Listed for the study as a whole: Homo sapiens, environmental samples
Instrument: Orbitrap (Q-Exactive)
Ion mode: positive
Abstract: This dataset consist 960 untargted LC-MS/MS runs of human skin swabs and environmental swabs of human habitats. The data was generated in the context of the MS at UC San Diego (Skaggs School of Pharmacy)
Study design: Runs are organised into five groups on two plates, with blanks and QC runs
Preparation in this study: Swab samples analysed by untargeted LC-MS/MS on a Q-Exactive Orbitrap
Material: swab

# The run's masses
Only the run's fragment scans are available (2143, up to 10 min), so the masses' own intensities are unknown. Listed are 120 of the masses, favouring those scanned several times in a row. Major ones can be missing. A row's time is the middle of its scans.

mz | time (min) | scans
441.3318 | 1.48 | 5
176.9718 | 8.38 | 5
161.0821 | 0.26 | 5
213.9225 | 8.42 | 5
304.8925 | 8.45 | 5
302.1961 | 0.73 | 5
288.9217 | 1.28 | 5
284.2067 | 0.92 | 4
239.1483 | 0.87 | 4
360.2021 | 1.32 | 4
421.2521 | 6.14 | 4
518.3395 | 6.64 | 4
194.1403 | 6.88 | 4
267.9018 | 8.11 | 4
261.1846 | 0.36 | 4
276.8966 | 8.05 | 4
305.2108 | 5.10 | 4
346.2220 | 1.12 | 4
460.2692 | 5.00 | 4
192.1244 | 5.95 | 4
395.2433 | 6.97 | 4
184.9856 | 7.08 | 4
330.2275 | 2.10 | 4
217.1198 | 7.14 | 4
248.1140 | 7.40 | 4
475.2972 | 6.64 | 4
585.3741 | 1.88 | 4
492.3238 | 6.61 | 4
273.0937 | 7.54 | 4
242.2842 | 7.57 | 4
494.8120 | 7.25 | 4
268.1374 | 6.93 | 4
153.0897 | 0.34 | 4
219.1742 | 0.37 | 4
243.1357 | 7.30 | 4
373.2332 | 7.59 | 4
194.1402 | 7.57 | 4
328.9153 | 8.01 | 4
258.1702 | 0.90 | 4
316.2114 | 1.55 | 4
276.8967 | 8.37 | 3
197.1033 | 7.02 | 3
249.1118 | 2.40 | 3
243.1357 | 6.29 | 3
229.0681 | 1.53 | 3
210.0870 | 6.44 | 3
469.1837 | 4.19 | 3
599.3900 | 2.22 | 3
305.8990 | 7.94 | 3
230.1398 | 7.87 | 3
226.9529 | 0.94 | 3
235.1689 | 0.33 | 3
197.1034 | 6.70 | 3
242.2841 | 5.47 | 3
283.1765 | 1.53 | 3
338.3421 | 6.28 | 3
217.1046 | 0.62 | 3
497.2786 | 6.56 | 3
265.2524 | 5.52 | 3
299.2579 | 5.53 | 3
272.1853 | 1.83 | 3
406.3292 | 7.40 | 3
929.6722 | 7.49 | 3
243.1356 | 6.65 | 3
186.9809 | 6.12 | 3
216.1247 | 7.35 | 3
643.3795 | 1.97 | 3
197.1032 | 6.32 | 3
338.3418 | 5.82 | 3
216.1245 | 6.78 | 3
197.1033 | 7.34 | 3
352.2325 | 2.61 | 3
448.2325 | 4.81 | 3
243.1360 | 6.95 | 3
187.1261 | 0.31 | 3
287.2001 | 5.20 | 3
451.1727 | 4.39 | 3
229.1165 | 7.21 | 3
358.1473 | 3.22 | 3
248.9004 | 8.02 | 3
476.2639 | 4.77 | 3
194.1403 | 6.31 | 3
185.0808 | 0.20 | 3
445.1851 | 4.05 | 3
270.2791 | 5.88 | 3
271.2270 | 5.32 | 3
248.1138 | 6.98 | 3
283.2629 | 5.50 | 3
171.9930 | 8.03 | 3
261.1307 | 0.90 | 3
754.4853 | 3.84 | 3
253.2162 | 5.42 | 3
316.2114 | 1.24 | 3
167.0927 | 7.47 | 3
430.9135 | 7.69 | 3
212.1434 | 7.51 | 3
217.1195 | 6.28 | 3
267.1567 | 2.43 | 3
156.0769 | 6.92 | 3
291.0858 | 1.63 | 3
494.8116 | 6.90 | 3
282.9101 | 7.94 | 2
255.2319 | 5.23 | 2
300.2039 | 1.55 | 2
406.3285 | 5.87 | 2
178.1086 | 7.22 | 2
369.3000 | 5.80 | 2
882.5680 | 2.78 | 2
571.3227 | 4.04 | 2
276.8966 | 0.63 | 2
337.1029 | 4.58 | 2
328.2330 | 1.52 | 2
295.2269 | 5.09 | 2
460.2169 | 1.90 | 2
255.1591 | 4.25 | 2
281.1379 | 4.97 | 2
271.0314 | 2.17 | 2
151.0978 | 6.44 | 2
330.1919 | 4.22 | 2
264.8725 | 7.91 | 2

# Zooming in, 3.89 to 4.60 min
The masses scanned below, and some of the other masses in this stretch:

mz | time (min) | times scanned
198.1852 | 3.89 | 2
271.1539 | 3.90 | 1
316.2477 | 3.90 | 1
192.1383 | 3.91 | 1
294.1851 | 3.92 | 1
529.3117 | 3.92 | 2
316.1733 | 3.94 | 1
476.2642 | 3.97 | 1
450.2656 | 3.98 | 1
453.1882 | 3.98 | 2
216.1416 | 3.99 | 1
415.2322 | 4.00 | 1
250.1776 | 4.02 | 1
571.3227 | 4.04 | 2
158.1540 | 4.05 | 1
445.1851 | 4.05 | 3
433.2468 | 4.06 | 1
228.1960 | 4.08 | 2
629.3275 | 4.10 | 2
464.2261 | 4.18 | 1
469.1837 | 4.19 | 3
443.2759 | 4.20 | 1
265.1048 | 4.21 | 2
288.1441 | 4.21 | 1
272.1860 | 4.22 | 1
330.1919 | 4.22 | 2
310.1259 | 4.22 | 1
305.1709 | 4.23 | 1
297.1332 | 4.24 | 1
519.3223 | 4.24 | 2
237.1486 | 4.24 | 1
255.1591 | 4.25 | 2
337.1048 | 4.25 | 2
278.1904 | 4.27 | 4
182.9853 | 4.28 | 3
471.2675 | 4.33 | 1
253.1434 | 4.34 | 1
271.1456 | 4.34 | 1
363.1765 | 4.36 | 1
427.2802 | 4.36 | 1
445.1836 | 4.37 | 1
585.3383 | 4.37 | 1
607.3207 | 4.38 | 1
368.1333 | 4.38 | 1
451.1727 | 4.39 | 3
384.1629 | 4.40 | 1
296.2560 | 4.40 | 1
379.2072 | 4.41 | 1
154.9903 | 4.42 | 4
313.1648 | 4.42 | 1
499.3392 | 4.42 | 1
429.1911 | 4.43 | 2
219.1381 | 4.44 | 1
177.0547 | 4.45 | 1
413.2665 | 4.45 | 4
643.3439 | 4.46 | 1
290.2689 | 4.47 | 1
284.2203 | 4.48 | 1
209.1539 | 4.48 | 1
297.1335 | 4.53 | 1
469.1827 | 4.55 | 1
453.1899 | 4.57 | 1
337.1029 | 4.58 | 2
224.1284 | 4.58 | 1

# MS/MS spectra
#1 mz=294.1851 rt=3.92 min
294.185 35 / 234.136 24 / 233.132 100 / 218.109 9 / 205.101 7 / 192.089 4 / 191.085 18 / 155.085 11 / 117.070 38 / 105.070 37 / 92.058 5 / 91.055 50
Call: Composition C20H24NO+; not identified further. Likely class: Dibenzocycloheptenes.
Fragment ions:
  91.055: C7H7+
  105.070: C8H9+
  117.070: C9H9+
  155.085: C12H11+
  191.085: C15H11+
  205.101: C16H13+ loss of C4H11NO
  233.132: C18H17+ loss of C2H7NO
  294.185: C20H24NO+ (precursor)

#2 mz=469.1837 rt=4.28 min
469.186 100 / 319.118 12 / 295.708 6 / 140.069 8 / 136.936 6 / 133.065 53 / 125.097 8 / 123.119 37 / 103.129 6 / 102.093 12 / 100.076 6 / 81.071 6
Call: Best ion formula, uncertain: C24H30NaO8+. Another ion of the same compound would help confirm this.

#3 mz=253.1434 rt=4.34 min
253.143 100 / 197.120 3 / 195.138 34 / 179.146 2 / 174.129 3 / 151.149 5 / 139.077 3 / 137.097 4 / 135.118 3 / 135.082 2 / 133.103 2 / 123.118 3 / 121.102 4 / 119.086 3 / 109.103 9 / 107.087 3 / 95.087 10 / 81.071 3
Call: Likely formula C14H20O4 ([M+H]+, ion C14H21O4+). This scan alone may not settle the call.
Fragment ions:
  81.071: C6H9+
  119.086: C9H11+
  121.102: C9H13+
  123.118: C9H15+
  135.118: C10H15+
  137.097: C9H13O+
  139.077: C8H11O2+
  151.149: C11H19+
  195.138: C12H19O2+ loss of C2H2O2
  253.143: C14H21O4+ (precursor)
Ranked candidates for C14H20O4 [M+H]+:
  ethyl 7-(3,5-dioxocyclopenten-1-yl)heptanoate, CCOC(=O)CCCCCCC1=CC(=O)CC1=O: 0.07
  CCOC(=O)CCCCCCC1C(=O)C=CC1=O (in silico): 0.07
  other: 0.86

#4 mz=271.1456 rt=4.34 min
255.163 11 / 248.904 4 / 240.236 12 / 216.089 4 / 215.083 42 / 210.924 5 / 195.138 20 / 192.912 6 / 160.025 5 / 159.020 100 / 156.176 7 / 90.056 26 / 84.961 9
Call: Likely formula C14H23O3P ([M+H]+, ion C14H24O3P+).
Fragment ions:
  159.020: C6H8O3P+
  215.083: C10H16O3P+ loss of C4H8
Ranked candidates for C14H23O3P [M+H]+:
  dibutyl phenyl phosphite, CCCCOP(OCCCC)Oc1ccccc1: 0.07
  dibutoxyphosphorylbenzene, CCCCOP(=O)(OCCCC)c1ccccc1: 0.07
  other: 0.86

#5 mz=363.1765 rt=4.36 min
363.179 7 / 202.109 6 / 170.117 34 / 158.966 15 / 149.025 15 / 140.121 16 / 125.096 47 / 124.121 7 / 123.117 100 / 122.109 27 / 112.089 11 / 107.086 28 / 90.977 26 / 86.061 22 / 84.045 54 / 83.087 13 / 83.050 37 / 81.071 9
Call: Small ions: 125.096 C8H13O+, 123.117 C9H15+, 107.086 C8H11+, 84.045 C4H6NO+, 83.050 C5H7O+. Possible markers: 84.045 (glutamate or glutamine fragment). Ranked ion formulas (unconfirmed): C15H27N2O8+ 0.08. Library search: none.

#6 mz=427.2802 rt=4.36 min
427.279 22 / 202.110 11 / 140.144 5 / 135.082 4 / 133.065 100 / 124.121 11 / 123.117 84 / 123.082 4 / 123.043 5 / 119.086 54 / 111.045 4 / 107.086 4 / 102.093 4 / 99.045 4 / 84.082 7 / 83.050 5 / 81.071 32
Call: Best ion formula, uncertain: C22H39N2O6+. Another ion of the same compound would help confirm this.
Fragment ions:
  81.071: C6H9+
  83.050: C5H7O+
  84.082: C5H10N+
  99.045: C5H7O2+
  107.086: C8H11+
  119.086: C9H11+
  123.117: C9H15+
  133.065: C9H9O+
  140.144: C9H18N+
  202.110: C12H14N2O+•
  427.279: C22H39N2O6+ (precursor)

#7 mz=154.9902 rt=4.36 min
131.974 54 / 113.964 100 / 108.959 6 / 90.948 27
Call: Likely iron adduct ion: FeC4H7N2O+.

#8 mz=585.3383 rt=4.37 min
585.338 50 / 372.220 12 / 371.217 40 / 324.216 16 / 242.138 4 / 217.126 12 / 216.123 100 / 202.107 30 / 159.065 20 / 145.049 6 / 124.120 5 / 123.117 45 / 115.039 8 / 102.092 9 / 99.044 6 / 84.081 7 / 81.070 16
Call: Best ion formula, uncertain: C29H49N2O10+.
Fragment ions:
  81.070: C6H9+
  84.081: C5H10N+
  99.044: C5H7O2+
  102.092: C5H12NO+
  115.039: C5H7O3+
  123.117: C9H15+
  145.049: C6H9O4+
  159.065: C7H11O4+
  202.107: C9H16NO4+
  216.123: C10H18NO4+
  585.338: C29H49N2O10+ (precursor)

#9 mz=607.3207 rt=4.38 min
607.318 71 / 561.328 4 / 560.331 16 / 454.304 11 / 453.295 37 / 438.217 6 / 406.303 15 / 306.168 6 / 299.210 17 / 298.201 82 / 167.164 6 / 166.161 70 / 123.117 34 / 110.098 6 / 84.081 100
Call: Small ions: 123.117 C9H15+, 84.081 C5H10N+. Possible markers: 84.081 (lysine or pipecolate immonium). No formula scored well. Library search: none.

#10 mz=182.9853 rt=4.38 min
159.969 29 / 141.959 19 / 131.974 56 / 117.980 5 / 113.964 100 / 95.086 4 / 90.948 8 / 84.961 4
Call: Likely inorganic or metal-containing ion.

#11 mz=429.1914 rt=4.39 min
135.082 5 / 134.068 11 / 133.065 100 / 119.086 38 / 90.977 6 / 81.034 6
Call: Best ion formula, uncertain: C24H29O7+. This scan alone may not settle the call.
Fragment ions:
  81.034: C5H5O+
  119.086: C9H11+
  133.065: C9H9O+

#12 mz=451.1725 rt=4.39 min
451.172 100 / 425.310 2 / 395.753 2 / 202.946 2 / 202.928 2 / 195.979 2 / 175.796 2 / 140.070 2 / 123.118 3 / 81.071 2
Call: Best ion formula, uncertain: C24H28NaO7+. This scan alone may not settle the call.

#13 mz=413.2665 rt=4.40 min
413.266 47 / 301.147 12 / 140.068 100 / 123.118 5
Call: Composition C24H38NaO4+; not identified further. This scan alone may not settle the call. Some main peaks are unassigned, so the spectrum may be mixed.

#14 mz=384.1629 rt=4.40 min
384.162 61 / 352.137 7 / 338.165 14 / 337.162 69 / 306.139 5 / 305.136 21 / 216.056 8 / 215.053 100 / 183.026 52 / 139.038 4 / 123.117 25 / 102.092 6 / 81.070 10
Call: Likely formula C16H27NO8 ([M+Na]+, ion C16H27NNaO8+).
Fragment ions:
  81.070: C6H9+
  102.092: C5H12NO+
  123.117: C9H15+
  139.038: C7H7O3+
  183.026: C6H8NaO5+
  215.053: C7H12NaO6+
  352.137: C15H23NNaO7+ loss of CH4O
  384.162: C16H27NNaO8+ (precursor)

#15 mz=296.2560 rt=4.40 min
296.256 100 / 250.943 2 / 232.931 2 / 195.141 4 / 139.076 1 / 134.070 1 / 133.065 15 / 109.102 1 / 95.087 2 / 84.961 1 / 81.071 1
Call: Composition C16H35NNaO2+; not identified further. Another ion of the same compound would help confirm this.

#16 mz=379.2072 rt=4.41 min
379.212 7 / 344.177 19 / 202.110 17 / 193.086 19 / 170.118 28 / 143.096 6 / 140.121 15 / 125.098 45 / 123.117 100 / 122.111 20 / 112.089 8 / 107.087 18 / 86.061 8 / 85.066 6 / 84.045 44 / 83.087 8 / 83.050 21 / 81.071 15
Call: Comes out with scan 14, and the two masses fit one molecule, C16H27NO8, as [M+Na]+ there and [M+NH4]+ here. That would make the ion C16H31N2O8+.
Fragment ions:
  81.071: C6H9+
  83.087: C6H11+
  84.045: C4H6NO+
  85.066: C5H9O+
  86.061: C4H8NO+
  123.117: C9H15+
  170.118: C9H16NO2+
  193.086: C11H13O3+
  202.110: C12H14N2O+•
  379.212: C16H31N2O8+ (precursor)

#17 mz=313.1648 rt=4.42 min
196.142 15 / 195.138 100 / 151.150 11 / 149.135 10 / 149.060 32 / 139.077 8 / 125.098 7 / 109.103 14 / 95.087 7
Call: Likely formula C16H24O6 ([M+H]+, ion C16H25O6+).
Fragment ions:
  149.060: C9H9O2+
  195.138: C12H19O2+

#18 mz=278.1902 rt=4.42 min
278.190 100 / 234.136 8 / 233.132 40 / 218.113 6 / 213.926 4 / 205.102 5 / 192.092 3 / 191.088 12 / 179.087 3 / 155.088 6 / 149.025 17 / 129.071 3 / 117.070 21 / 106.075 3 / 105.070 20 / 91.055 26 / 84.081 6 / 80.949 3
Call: Composition C20H24N+; not identified further. This scan alone may not settle the call.
Fragment ions:
  84.081: C5H10N+
  91.055: C7H7+
  105.070: C8H9+
  117.070: C9H9+
  205.102: C16H13+ loss of C4H11N
  233.132: C18H17+ loss of C2H7N
  278.190: C20H24N+ (precursor)

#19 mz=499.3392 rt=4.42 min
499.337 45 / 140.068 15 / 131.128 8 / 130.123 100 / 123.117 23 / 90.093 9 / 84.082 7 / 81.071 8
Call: Small ions: 130.123 C7H16NO+, 123.117 C9H15+. No formula scored well. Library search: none.

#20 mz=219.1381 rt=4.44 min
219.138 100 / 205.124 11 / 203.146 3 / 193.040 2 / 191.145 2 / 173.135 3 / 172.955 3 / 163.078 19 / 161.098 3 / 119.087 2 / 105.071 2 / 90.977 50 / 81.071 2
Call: Composition C14H19O2+; not identified further. This scan alone may not settle the call.

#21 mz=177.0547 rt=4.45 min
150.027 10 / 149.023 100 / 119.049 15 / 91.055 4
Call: Composition C10H9O3+; not identified further.
Fragment ions:
  91.055: C7H7+ loss of C3H2O3
  119.049: C8H7O+ loss of C2H2O2
  149.023: C8H5O3+ loss of C2H4

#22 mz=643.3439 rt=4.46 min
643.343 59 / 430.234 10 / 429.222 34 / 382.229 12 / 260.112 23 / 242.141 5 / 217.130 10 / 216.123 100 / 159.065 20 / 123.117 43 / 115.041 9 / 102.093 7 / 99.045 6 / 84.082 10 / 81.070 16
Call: Small ions: 123.117 C9H15+, 81.070 C6H9+. No formula scored well. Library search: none.

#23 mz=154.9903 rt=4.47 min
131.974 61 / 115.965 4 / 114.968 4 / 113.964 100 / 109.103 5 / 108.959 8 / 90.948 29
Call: Likely iron adduct ion: FeC4H7N2O+.

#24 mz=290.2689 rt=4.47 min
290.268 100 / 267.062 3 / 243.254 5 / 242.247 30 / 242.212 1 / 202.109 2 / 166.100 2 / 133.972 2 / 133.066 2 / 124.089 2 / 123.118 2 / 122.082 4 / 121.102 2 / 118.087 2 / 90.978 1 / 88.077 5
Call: Best ion formula, uncertain: C16H36NO3+. This scan alone may not settle the call.

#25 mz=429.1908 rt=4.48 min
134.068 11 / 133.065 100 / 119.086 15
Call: Best ion formula, uncertain: C24H29O7+.
Fragment ions:
  119.086: C9H11+
  133.065: C9H9O+

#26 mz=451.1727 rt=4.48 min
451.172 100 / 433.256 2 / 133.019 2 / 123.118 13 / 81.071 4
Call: Best ion formula, uncertain: C24H28NaO7+. Another ion of the same compound would help confirm this.

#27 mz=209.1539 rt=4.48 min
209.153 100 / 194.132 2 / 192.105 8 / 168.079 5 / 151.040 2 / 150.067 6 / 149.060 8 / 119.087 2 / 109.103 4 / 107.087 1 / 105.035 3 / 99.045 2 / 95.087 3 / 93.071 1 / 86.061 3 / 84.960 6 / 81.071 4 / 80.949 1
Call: Composition C13H21O2+; not identified further. This scan alone may not settle the call.

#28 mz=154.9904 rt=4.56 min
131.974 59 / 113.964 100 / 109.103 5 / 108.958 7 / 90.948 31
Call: Likely iron adduct ion: FeC4H7N2O+.

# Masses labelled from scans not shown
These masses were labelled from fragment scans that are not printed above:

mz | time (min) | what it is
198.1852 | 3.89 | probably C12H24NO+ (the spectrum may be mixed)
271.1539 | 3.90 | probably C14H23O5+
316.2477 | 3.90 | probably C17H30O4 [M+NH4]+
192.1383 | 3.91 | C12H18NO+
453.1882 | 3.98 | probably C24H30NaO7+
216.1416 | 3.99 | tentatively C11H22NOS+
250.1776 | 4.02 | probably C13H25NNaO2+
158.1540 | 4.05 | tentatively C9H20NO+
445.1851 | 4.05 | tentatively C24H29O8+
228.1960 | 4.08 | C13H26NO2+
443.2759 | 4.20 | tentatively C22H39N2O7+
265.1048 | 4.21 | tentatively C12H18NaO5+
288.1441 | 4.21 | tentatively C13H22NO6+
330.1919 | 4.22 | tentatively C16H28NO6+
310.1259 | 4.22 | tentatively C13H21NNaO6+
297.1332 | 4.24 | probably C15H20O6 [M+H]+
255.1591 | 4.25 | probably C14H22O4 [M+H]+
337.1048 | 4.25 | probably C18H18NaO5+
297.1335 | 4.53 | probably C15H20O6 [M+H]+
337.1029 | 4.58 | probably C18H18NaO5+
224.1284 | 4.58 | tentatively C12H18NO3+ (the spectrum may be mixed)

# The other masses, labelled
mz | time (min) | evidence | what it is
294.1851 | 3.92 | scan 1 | C20H24NO+
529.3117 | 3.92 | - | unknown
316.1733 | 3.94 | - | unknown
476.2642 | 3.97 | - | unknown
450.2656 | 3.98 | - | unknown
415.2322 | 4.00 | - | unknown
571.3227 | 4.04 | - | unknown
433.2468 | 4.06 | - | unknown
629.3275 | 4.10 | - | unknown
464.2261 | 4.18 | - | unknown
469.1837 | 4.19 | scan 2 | tentatively C24H30NaO8+
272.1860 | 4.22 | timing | probably [M+NH4]+ of the molecule that gives 255.1591 (C14H22O4)
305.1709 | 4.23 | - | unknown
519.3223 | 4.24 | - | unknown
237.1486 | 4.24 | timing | probably [M+H-H2O]+ of the molecule that gives 255.1591 (C14H22O4)
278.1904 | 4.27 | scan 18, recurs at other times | probably C20H24N+ (perhaps background, or a peak's tail)
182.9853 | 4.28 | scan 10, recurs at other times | probably an inorganic or metal-containing ion (perhaps background, or a peak's tail)
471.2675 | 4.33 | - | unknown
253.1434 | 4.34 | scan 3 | probably C14H20O4 [M+H]+
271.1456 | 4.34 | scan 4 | probably C14H23O3P [M+H]+
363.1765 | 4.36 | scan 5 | unknown
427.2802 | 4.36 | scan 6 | tentatively C22H39N2O6+
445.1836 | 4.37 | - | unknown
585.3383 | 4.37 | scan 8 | tentatively C29H49N2O10+
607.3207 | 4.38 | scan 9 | unknown
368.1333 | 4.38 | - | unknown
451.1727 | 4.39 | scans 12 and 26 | tentatively C24H28NaO7+
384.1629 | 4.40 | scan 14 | probably C16H27NO8 [M+Na]+
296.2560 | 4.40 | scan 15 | probably C16H35NNaO2+
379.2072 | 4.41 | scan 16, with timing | probably [M+NH4]+ of the molecule that gives 384.1629 (C16H27NO8)
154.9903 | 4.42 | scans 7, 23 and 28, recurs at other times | probably an iron adduct ion (perhaps background, or a peak's tail)
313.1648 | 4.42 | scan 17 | probably C16H24O6 [M+H]+
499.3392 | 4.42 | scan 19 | unknown
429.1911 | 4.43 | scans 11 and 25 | tentatively C24H29O7+
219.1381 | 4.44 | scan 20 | probably C14H19O2+
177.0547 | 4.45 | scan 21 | C10H9O3+
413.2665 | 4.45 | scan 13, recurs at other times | probably C24H38NaO4+ (the spectrum may be mixed) (perhaps background, or a peak's tail)
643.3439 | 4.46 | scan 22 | unknown
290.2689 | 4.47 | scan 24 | tentatively C16H36NO3+
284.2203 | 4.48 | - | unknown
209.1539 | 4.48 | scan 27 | probably C13H21O2+
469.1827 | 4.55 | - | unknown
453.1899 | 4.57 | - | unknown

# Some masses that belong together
- At 4.25 min, 3 masses probably come from one molecule, C14H22O4: 255.1591 [M+H]+, 272.1860 [M+NH4]+ and 237.1486 [M+H-H2O]+.
- At 4.40 min, 2 masses probably come from one molecule, C16H27NO8: 384.1629 [M+Na]+ and 379.2072 [M+NH4]+.